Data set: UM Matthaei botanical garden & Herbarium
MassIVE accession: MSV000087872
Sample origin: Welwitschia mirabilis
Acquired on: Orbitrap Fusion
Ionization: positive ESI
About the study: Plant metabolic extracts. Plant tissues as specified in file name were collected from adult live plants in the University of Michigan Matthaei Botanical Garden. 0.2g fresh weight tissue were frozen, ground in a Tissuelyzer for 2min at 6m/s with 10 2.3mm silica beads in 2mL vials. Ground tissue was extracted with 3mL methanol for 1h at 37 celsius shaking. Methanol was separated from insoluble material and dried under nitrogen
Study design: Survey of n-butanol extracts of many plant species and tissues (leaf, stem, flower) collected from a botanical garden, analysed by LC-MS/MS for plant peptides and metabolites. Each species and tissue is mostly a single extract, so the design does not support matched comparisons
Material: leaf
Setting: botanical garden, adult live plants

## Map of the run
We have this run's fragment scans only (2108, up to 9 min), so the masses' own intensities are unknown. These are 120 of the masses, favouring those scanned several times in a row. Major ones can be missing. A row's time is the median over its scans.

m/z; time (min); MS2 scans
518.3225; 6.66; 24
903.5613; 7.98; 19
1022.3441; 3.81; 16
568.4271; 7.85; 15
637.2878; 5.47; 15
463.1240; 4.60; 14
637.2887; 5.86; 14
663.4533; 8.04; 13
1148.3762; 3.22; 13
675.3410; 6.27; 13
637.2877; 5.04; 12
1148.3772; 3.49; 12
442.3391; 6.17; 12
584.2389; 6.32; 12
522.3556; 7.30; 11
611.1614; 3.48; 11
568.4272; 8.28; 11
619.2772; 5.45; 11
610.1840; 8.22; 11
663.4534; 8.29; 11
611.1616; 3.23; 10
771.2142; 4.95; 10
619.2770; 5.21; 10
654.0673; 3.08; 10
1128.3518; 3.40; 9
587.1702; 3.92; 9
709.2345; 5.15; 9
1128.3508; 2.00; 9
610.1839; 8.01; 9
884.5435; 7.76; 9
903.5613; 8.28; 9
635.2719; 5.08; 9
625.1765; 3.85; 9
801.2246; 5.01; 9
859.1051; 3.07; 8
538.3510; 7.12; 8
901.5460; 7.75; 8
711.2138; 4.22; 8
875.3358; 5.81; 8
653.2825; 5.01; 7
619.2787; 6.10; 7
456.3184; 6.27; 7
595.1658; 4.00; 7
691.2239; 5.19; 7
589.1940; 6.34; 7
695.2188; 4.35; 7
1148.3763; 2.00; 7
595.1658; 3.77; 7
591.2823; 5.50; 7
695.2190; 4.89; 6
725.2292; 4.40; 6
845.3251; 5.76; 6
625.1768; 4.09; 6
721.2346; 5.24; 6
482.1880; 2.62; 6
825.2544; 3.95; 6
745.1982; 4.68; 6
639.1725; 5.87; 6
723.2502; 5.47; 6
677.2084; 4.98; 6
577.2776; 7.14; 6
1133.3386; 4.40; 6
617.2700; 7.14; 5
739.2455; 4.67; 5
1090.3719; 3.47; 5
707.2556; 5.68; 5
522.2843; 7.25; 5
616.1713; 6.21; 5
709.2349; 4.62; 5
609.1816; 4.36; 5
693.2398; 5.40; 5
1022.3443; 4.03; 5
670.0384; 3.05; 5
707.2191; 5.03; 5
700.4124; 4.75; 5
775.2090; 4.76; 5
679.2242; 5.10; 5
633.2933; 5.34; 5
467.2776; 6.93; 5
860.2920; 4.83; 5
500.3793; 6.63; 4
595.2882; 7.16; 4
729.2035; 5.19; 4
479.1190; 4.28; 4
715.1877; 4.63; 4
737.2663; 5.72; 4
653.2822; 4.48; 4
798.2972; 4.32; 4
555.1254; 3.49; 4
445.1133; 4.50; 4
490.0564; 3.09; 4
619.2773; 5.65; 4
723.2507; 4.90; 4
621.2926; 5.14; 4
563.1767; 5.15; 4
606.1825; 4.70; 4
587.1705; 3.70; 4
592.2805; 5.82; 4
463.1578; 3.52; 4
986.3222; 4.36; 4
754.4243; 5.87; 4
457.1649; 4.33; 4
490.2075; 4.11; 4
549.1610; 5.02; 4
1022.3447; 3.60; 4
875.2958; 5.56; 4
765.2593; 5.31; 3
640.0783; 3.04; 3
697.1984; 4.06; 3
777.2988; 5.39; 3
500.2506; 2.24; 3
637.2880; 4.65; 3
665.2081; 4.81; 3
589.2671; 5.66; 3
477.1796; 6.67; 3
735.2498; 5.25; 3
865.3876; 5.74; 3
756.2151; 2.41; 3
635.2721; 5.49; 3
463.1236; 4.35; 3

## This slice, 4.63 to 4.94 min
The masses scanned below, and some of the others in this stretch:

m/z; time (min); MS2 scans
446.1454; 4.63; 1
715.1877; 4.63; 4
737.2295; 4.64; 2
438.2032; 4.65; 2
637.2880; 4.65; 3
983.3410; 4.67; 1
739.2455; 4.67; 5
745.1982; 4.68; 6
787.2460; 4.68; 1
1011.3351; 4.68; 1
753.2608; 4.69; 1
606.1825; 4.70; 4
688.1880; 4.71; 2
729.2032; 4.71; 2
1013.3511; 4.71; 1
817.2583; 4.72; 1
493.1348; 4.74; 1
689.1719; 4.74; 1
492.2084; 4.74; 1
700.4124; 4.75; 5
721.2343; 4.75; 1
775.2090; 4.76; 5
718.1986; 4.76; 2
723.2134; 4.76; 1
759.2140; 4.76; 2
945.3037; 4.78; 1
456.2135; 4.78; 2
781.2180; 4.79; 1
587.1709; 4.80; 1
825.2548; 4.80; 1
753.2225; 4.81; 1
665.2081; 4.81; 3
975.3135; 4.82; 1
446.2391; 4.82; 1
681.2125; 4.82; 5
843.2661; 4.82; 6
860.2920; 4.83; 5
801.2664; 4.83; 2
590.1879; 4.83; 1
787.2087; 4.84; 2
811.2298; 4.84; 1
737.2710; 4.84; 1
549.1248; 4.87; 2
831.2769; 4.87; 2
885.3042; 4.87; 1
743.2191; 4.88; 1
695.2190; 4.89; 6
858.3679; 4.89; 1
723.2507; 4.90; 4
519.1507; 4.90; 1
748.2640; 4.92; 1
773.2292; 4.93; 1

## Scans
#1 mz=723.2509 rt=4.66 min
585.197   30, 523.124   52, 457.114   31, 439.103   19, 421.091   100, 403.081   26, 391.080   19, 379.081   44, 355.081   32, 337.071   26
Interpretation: Ion formula probably C32H44NaO17+. A better scan would help confirm this.

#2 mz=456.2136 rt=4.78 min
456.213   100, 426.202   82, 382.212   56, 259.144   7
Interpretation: Mass differences fit CH2O to 426.202, C2H2O3 to 382.212. Composition C24H30N3O6+; not identified further. A better scan would help confirm this. Confidence 0.91.

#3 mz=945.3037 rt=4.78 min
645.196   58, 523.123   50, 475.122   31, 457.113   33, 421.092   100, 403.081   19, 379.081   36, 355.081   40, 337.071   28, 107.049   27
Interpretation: C43H54NaO22+; most likely C43H54O22 as [M+Na]+. No structure assigned. Another ion of the same compound would help confirm this. Confidence 0.77.

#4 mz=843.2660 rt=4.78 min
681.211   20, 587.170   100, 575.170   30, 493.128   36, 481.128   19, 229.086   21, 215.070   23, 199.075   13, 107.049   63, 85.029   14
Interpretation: Mass differences fit C6H10O5 to 681.211. Tentatively OCC1OC(Oc2cc(O)c3c(c2)C2C(c4ccc(O)cc4)c4c(O)cc(O)cc4C4c5c(cc(O)cc5C2C3c2ccc(O)cc2)OC4c2ccc(O)cc2)C(O)C(O)C1O or a related isomer (C48H42O14, [M+H]+). Confidence 0.52. Class: 2-arylbenzofuran flavonoids.

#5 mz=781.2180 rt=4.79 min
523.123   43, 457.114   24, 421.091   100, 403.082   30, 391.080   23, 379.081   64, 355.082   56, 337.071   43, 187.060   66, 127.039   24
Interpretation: Mass differences fit C12H20O10 to 457.114. Fragment formulas: 421.091 C23H17O8+, 187.060 C8H11O5+. Ion formula probably C35H41O20+. Confidence 0.73.

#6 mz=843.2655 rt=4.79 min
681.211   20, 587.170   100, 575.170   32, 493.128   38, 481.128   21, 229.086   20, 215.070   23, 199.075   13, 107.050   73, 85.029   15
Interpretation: Mass differences fit C6H10O5 to 681.211. Assigned product ions: 587.170 C36H27O8+, 575.170 C35H27O8+, 493.128 C30H21O7+, 107.050 C7H7O+. Tentatively OCC1OC(Oc2cc(O)c3c(c2)C2C(c4ccc(O)cc4)c4c(O)cc(O)cc4C4c5c(cc(O)cc5C2C3c2ccc(O)cc2)OC4c2ccc(O)cc2)C(O)C(O)C1O or a related isomer (C48H42O14, [M+H]+). Confidence 0.52. Class: 2-arylbenzofuran flavonoids.

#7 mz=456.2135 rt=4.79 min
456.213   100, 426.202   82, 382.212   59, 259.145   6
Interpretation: Mass differences fit CH2O to 426.202, C2H2O3 to 382.212. Composition C24H30N3O6+; not identified further. A better scan would help confirm this. Confidence 0.92.

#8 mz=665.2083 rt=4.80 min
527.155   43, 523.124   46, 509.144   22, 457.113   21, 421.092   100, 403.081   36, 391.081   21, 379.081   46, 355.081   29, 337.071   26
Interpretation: Fragments: 527.155 C27H27O11+, 457.113 C23H21O10+, 379.081 C21H15O7+, 355.081 C19H15O7+, 337.071 C19H13O6+. C31H37O16+; most likely C31H36O16 as [M+H]+. No structure assigned. Much of the strong signal is not assigned to this ion.

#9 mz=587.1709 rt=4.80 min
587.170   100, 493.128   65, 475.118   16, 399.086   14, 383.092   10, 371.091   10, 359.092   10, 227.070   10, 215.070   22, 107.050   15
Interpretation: Fragments: 493.128 C30H21O7+, 475.118 C30H19O6+, 215.070 C13H11O3+, 107.050 C7H7O+. C36H27O8+; most likely C36H26O8 as [M+H]+. No structure assigned. Confidence 0.98.
Structure candidates for C36H26O8 [M+H]+, most likely first: Oc1ccc(-c2oc3cc(O)c4c5c3c2-c2cc(O)cc(O)c2C(c2ccc(O)cc2)C5CC4c2cc(O)cc(O)c2)cc1 (in silico): 0.14 | not listed: 0.86

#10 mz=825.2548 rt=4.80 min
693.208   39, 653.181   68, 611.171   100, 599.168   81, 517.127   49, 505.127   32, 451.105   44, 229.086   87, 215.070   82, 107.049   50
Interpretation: C48H41O13+; most likely C48H40O13 as [M+H]+. No structure assigned. Confidence 0.93. Class: 2-arylbenzofuran flavonoids.

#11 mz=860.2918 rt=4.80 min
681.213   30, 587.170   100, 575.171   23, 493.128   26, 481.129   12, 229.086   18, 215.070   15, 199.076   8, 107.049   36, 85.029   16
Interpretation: C48H46NO14+; most likely C48H42O14 as [M+NH4]+. No structure assigned. Confidence 0.98. Class: 2-arylbenzofuran flavonoids.

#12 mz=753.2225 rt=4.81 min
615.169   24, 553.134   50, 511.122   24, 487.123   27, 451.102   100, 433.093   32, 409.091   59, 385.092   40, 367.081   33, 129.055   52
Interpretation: Assigned ions: 487.123 C24H23O11+, 451.102 C24H19O9+, 409.091 C22H17O8+, 385.092 C20H17O8+, 367.081 C20H15O7+, 129.055 C6H9O3+. Ion formula probably C34H41O19+. Confidence 0.63. Class: Flavonoids.

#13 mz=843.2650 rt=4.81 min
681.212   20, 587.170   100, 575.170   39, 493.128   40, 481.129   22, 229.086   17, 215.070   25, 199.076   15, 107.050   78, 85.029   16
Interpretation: Mass differences fit C6H10O5 to 681.212. Tentatively OCC1OC(Oc2cc(O)c3c(c2)C2C(c4ccc(O)cc4)c4c(O)cc(O)cc4C4c5c(cc(O)cc5C2C3c2ccc(O)cc2)OC4c2ccc(O)cc2)C(O)C(O)C1O or a related isomer (C48H42O14, [M+H]+). Confidence 0.52. Class: 2-arylbenzofuran flavonoids.

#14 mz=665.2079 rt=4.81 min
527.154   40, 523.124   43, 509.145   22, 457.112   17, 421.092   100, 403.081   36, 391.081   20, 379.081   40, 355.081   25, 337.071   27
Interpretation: C31H37O16+; most likely C31H36O16 as [M+H]+. No structure assigned.

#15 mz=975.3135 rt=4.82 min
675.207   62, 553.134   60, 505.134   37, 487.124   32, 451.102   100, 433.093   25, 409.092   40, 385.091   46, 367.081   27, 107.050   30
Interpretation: C46H55O23+; most likely C46H54O23 as [M+H]+. No structure assigned. A better scan would help confirm this. Confidence 0.78.

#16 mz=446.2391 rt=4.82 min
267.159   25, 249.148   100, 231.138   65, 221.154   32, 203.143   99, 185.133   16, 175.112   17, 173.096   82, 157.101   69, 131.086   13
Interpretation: Assigned product ions: 249.148 C15H21O3+, 203.143 C14H19O+. C21H36NO9+; most likely C21H32O9 as [M+NH4]+. No structure assigned. Confidence 0.98. Class: Prenol lipids.

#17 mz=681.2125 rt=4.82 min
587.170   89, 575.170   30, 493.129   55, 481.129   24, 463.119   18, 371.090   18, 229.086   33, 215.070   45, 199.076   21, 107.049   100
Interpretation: Fragments: 587.170 C36H27O8+, 493.129 C30H21O7+, 107.049 C7H7O+. Composition C42H33O9+; not identified further. Confidence 1.00.

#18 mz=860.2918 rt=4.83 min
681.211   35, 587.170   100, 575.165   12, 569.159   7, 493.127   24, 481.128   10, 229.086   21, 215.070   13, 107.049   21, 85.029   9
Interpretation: C48H46NO14+; most likely C48H42O14 as [M+NH4]+. No structure assigned. Confidence 0.99. Class: 2-arylbenzofuran flavonoids.

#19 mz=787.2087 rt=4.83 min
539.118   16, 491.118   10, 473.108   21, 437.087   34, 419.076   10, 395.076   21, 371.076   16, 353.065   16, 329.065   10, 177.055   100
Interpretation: C37H39O19+; most likely C37H38O19 as [M+H]+. No structure assigned. Confidence 0.98. Class: Flavonoids.
Structure candidates for C37H38O19 [M+H]+, most likely first: COc1cc(C=CC(=O)OC2C(c3c(O)c(C4OC(CO)C(O)C(O)C4O)c(O)c4c(=O)cc(-c5ccc(O)c(O)c5)oc34)OC(CO)C(O)C2O)ccc1O: 0.12 | COc1cc(C=CC(=O)OCC2OC(c3c(O)c(C4OC(CO)C(O)C(O)C4O)c4oc(-c5ccc(O)c(O)c5)cc(=O)c4c3O)C(O)C(O)C2O)ccc1O (in silico): 0.04 | COc1cc(C=CC(=O)OC2C(c3c(O)c(C4OC(CO)C(O)C(O)C4O)c4oc(-c5ccc(O)c(O)c5)cc(=O)c4c3O)OC(CO)C(O)C2O)ccc1O: 0.03 | not listed: 0.81

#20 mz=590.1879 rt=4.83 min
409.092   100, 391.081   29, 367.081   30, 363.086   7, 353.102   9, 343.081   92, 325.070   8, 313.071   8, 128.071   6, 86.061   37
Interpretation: Ion formula probably C28H32NO13+. Confidence 0.68.

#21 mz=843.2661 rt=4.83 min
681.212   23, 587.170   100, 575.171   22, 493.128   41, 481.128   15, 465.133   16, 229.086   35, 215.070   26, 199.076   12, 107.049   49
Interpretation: Mass differences fit C6H10O5 to 681.212. Assigned product ions: 587.170 C36H27O8+, 493.128 C30H21O7+, 229.086 C14H13O3+, 107.049 C7H7O+. Tentatively OCC1OC(Oc2cc(O)c3c(c2)C2C(c4ccc(O)cc4)c4c(O)cc(O)cc4C4c5c(cc(O)cc5C2C3c2ccc(O)cc2)OC4c2ccc(O)cc2)C(O)C(O)C1O or a related isomer (C48H42O14, [M+H]+). Confidence 0.52. Class: 2-arylbenzofuran flavonoids.

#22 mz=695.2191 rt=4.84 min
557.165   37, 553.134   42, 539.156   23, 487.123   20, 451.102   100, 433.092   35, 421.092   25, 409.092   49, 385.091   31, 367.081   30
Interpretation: Composition C32H39O17+; not identified further. A better scan would help confirm this. Much of the strong signal is not assigned to this ion.

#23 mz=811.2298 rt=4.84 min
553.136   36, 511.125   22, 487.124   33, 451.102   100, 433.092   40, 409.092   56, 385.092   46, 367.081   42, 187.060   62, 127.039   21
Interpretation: Mass differences fit C12H20O10 to 487.124. Ion formula probably C36H43O21+. Confidence 0.83.

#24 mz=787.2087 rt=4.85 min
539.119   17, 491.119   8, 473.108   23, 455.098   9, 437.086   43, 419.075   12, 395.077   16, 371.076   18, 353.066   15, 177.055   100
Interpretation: Fragment formulas: 539.119 C27H23O12+, 473.108 C23H21O11+, 437.086 C23H17O9+, 395.077 C21H15O8+, 371.076 C19H15O8+, 177.055 C10H9O3+. C37H39O19+; most likely C37H38O19 as [M+H]+. No structure assigned. Confidence 0.97. Class: Flavonoids.
Structure candidates for C37H38O19 [M+H]+, most likely first: COc1cc(C=CC(=O)OC2C(c3c(O)c(C4OC(CO)C(O)C(O)C4O)c(O)c4c(=O)cc(-c5ccc(O)c(O)c5)oc34)OC(CO)C(O)C2O)ccc1O: 0.12 | COc1cc(C=CC(=O)OCC2OC(c3c(O)c(C4OC(CO)C(O)C(O)C4O)c4oc(-c5ccc(O)c(O)c5)cc(=O)c4c3O)C(O)C(O)C2O)ccc1O (in silico): 0.04 | COc1cc(C=CC(=O)OC2C(c3c(O)c(C4OC(CO)C(O)C(O)C4O)c4oc(-c5ccc(O)c(O)c5)cc(=O)c4c3O)OC(CO)C(O)C2O)ccc1O: 0.03 | not listed: 0.81

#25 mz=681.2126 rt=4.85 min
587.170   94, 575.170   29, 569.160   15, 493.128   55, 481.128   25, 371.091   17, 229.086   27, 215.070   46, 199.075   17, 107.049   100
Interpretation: Fragment formulas: 587.170 C36H27O8+, 575.170 C35H27O8+, 493.128 C30H21O7+, 229.086 C14H13O3+, 215.070 C13H11O3+, 107.049 C7H7O+. Composition C42H33O9+; not identified further. Confidence 1.00.

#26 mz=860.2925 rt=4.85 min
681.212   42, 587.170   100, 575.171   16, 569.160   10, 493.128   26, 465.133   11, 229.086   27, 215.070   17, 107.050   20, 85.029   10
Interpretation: Fragments: 681.212 C42H33O9+, 587.170 C36H27O8+. C48H46NO14+; most likely C48H42O14 as [M+NH4]+. No structure assigned. Confidence 0.99. Class: 2-arylbenzofuran flavonoids.

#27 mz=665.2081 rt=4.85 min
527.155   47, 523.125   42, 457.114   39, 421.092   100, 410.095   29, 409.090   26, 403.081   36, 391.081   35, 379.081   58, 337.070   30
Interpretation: C31H37O16+; most likely C31H36O16 as [M+H]+. No structure assigned. Confidence 0.97.

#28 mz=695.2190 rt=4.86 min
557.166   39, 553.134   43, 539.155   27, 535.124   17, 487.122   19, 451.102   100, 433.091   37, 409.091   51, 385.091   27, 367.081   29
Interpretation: Composition C32H39O17+; not identified further. A better scan would help confirm this.

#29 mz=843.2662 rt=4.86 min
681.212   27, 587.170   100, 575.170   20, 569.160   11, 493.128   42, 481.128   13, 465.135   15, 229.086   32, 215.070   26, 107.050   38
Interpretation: Mass differences fit C6H10O5 to 681.212. Peaks explained: 587.170 C36H27O8+, 493.128 C30H21O7+, 107.050 C7H7O+. Tentatively OCC1OC(Oc2cc(O)c3c(c2)C2C(c4ccc(O)cc4)c4c(O)cc(O)cc4C4c5c(cc(O)cc5C2C3c2ccc(O)cc2)OC4c2ccc(O)cc2)C(O)C(O)C1O or a related isomer (C48H42O14, [M+H]+). Confidence 0.52. Class: 2-arylbenzofuran flavonoids.

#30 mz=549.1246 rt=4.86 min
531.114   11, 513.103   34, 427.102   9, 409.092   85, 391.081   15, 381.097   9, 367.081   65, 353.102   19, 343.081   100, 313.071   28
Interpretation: Assigned product ions: 513.103 C25H21O12+, 409.092 C22H17O8+, 367.081 C20H15O7+, 353.102 C20H17O6+, 343.081 C18H15O7+, 313.071 C17H13O6+. C25H25O14+; most likely C25H24O14 as [M+H]+. No structure assigned. Confidence 1.00.
Structure candidates for C25H24O14 [M+H]+, most likely first: COc1cc(-c2cc(=O)c3c(O)c(C4OC(COC(=O)CC(=O)O)C(O)C(O)C4O)c(O)cc3o2)ccc1O (in silico): 0.16 | COc1ccc(-c2cc(=O)c3c(O)c(C4OC(COC(=O)CC(=O)O)C(O)C(O)C4O)c(O)cc3o2)cc1O (in silico): 0.03 | not listed: 0.81

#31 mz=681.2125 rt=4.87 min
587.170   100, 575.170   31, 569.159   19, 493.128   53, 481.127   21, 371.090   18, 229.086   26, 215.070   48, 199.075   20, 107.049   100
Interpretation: Fragments: 587.170 C36H27O8+, 575.170 C35H27O8+, 493.128 C30H21O7+, 229.086 C14H13O3+, 215.070 C13H11O3+, 107.049 C7H7O+. Composition C42H33O9+; not identified further. Confidence 1.00.

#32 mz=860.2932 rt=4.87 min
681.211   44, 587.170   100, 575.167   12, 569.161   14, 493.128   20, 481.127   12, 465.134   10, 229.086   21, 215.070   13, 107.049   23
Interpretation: C48H46NO14+; most likely C48H42O14 as [M+NH4]+. No structure assigned. Confidence 0.99. Class: 2-arylbenzofuran flavonoids.

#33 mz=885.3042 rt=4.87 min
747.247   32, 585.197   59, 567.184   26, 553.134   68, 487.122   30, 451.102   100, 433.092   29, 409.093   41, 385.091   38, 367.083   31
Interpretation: Fragments: 585.197 C30H33O12+, 451.102 C24H19O9+, 409.093 C22H17O8+. Ion formula probably C40H53O22+. Confidence 0.60.

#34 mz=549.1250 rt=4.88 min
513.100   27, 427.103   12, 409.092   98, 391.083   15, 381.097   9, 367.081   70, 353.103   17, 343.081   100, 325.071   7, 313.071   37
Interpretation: C25H25O14+; most likely C25H24O14 as [M+H]+. No structure assigned. Confidence 1.00.
Structure candidates for C25H24O14 [M+H]+, most likely first: COc1cc(-c2cc(=O)c3c(O)c(C4OC(COC(=O)CC(=O)O)C(O)C(O)C4O)c(O)cc3o2)ccc1O (in silico): 0.16 | COc1ccc(-c2cc(=O)c3c(O)c(C4OC(COC(=O)CC(=O)O)C(O)C(O)C4O)c(O)cc3o2)cc1O (in silico): 0.03 | not listed: 0.81

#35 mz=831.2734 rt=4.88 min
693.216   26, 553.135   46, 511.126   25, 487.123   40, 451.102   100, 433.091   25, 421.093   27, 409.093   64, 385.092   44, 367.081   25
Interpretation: Ion formula probably C38H48NaO19+. Another ion of the same compound would help confirm this. Confidence 0.68.

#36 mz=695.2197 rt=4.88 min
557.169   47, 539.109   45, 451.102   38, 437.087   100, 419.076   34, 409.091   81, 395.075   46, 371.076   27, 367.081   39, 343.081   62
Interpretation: C32H39O17+; most likely C32H38O17 as [M+H]+. No structure assigned. Confidence 0.87. Class: Flavonoids. A better scan would help confirm this.

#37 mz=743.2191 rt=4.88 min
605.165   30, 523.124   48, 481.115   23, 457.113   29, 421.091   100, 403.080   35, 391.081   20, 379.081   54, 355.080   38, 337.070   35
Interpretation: Ion formula probably C36H39O17+. Another ion of the same compound would help confirm this. Confidence 0.52.

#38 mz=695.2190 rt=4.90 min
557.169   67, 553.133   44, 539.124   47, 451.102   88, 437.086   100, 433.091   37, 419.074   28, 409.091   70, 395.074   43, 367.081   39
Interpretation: Ion formula probably C32H39O17+. Confidence 0.82. Class: Flavonoids. A better scan would help confirm this.

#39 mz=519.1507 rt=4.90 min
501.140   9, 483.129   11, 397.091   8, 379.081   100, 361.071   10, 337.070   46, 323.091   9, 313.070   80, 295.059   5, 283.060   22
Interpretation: Mass differences fit 2 H2O to 483.129. Ion formula probably C25H27O12+. A better scan would help confirm this. Confidence 0.86.

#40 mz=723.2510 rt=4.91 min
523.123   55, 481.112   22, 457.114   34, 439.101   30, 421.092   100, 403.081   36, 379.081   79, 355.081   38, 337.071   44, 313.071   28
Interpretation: Unknown.

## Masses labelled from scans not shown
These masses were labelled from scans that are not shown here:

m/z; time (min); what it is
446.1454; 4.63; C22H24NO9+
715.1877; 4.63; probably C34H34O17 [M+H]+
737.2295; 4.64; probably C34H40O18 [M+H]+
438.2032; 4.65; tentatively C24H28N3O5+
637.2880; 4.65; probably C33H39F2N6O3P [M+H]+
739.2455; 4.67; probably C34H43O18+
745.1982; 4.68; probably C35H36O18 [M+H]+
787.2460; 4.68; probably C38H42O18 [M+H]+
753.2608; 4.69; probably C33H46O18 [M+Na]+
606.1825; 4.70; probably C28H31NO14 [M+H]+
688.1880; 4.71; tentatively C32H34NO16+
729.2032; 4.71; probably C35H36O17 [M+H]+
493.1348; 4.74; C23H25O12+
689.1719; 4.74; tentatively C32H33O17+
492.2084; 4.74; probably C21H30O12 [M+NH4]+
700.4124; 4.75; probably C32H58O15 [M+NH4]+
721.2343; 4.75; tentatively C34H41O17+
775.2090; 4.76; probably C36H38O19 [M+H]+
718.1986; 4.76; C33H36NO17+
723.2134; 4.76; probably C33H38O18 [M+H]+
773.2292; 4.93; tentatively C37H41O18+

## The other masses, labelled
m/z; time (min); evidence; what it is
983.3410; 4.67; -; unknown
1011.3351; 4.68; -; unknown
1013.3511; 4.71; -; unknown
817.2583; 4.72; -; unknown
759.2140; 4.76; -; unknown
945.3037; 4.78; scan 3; probably C43H54O22 [M+Na]+
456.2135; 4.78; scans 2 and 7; probably C24H30N3O6+
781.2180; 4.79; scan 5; tentatively C35H41O20+
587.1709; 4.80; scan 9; probably C36H26O8 [M+H]+
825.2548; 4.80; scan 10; probably C48H40O13 [M+H]+
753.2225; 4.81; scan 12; tentatively C34H41O19+
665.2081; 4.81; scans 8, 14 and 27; probably C31H36O16 [M+H]+ (the spectrum may be mixed)
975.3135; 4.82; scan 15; probably C46H54O23 [M+H]+
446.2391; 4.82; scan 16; probably C21H32O9 [M+NH4]+
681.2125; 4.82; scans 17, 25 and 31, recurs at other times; C42H33O9+ (perhaps background, or a peak's tail)
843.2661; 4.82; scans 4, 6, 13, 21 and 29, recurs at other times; tentatively OCC1OC(Oc2cc(O)c3c(c2)C2C(c4ccc(O)cc4)c4c(O)cc(O)cc4C4c5c(cc(O)cc5C2C3c2ccc(O)cc2)OC4c2ccc(O)cc2)C(O)C(O)C1O or an isomer, C48H42O14 [M+H]+ (perhaps background, or a peak's tail)
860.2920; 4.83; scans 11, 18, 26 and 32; probably C48H42O14 [M+NH4]+
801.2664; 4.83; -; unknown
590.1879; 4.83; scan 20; tentatively C28H32NO13+
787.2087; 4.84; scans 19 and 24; probably C37H38O19 [M+H]+
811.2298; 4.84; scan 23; tentatively C36H43O21+
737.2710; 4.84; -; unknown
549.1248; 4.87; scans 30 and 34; probably C25H24O14 [M+H]+
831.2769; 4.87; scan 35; tentatively C38H48NaO19+
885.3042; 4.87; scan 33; tentatively C40H53O22+
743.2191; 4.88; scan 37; tentatively C36H39O17+
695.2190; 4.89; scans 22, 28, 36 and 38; probably C32H38O17 [M+H]+
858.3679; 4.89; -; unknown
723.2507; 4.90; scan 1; tentatively C32H44NaO17+
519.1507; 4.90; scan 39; tentatively C25H27O12+
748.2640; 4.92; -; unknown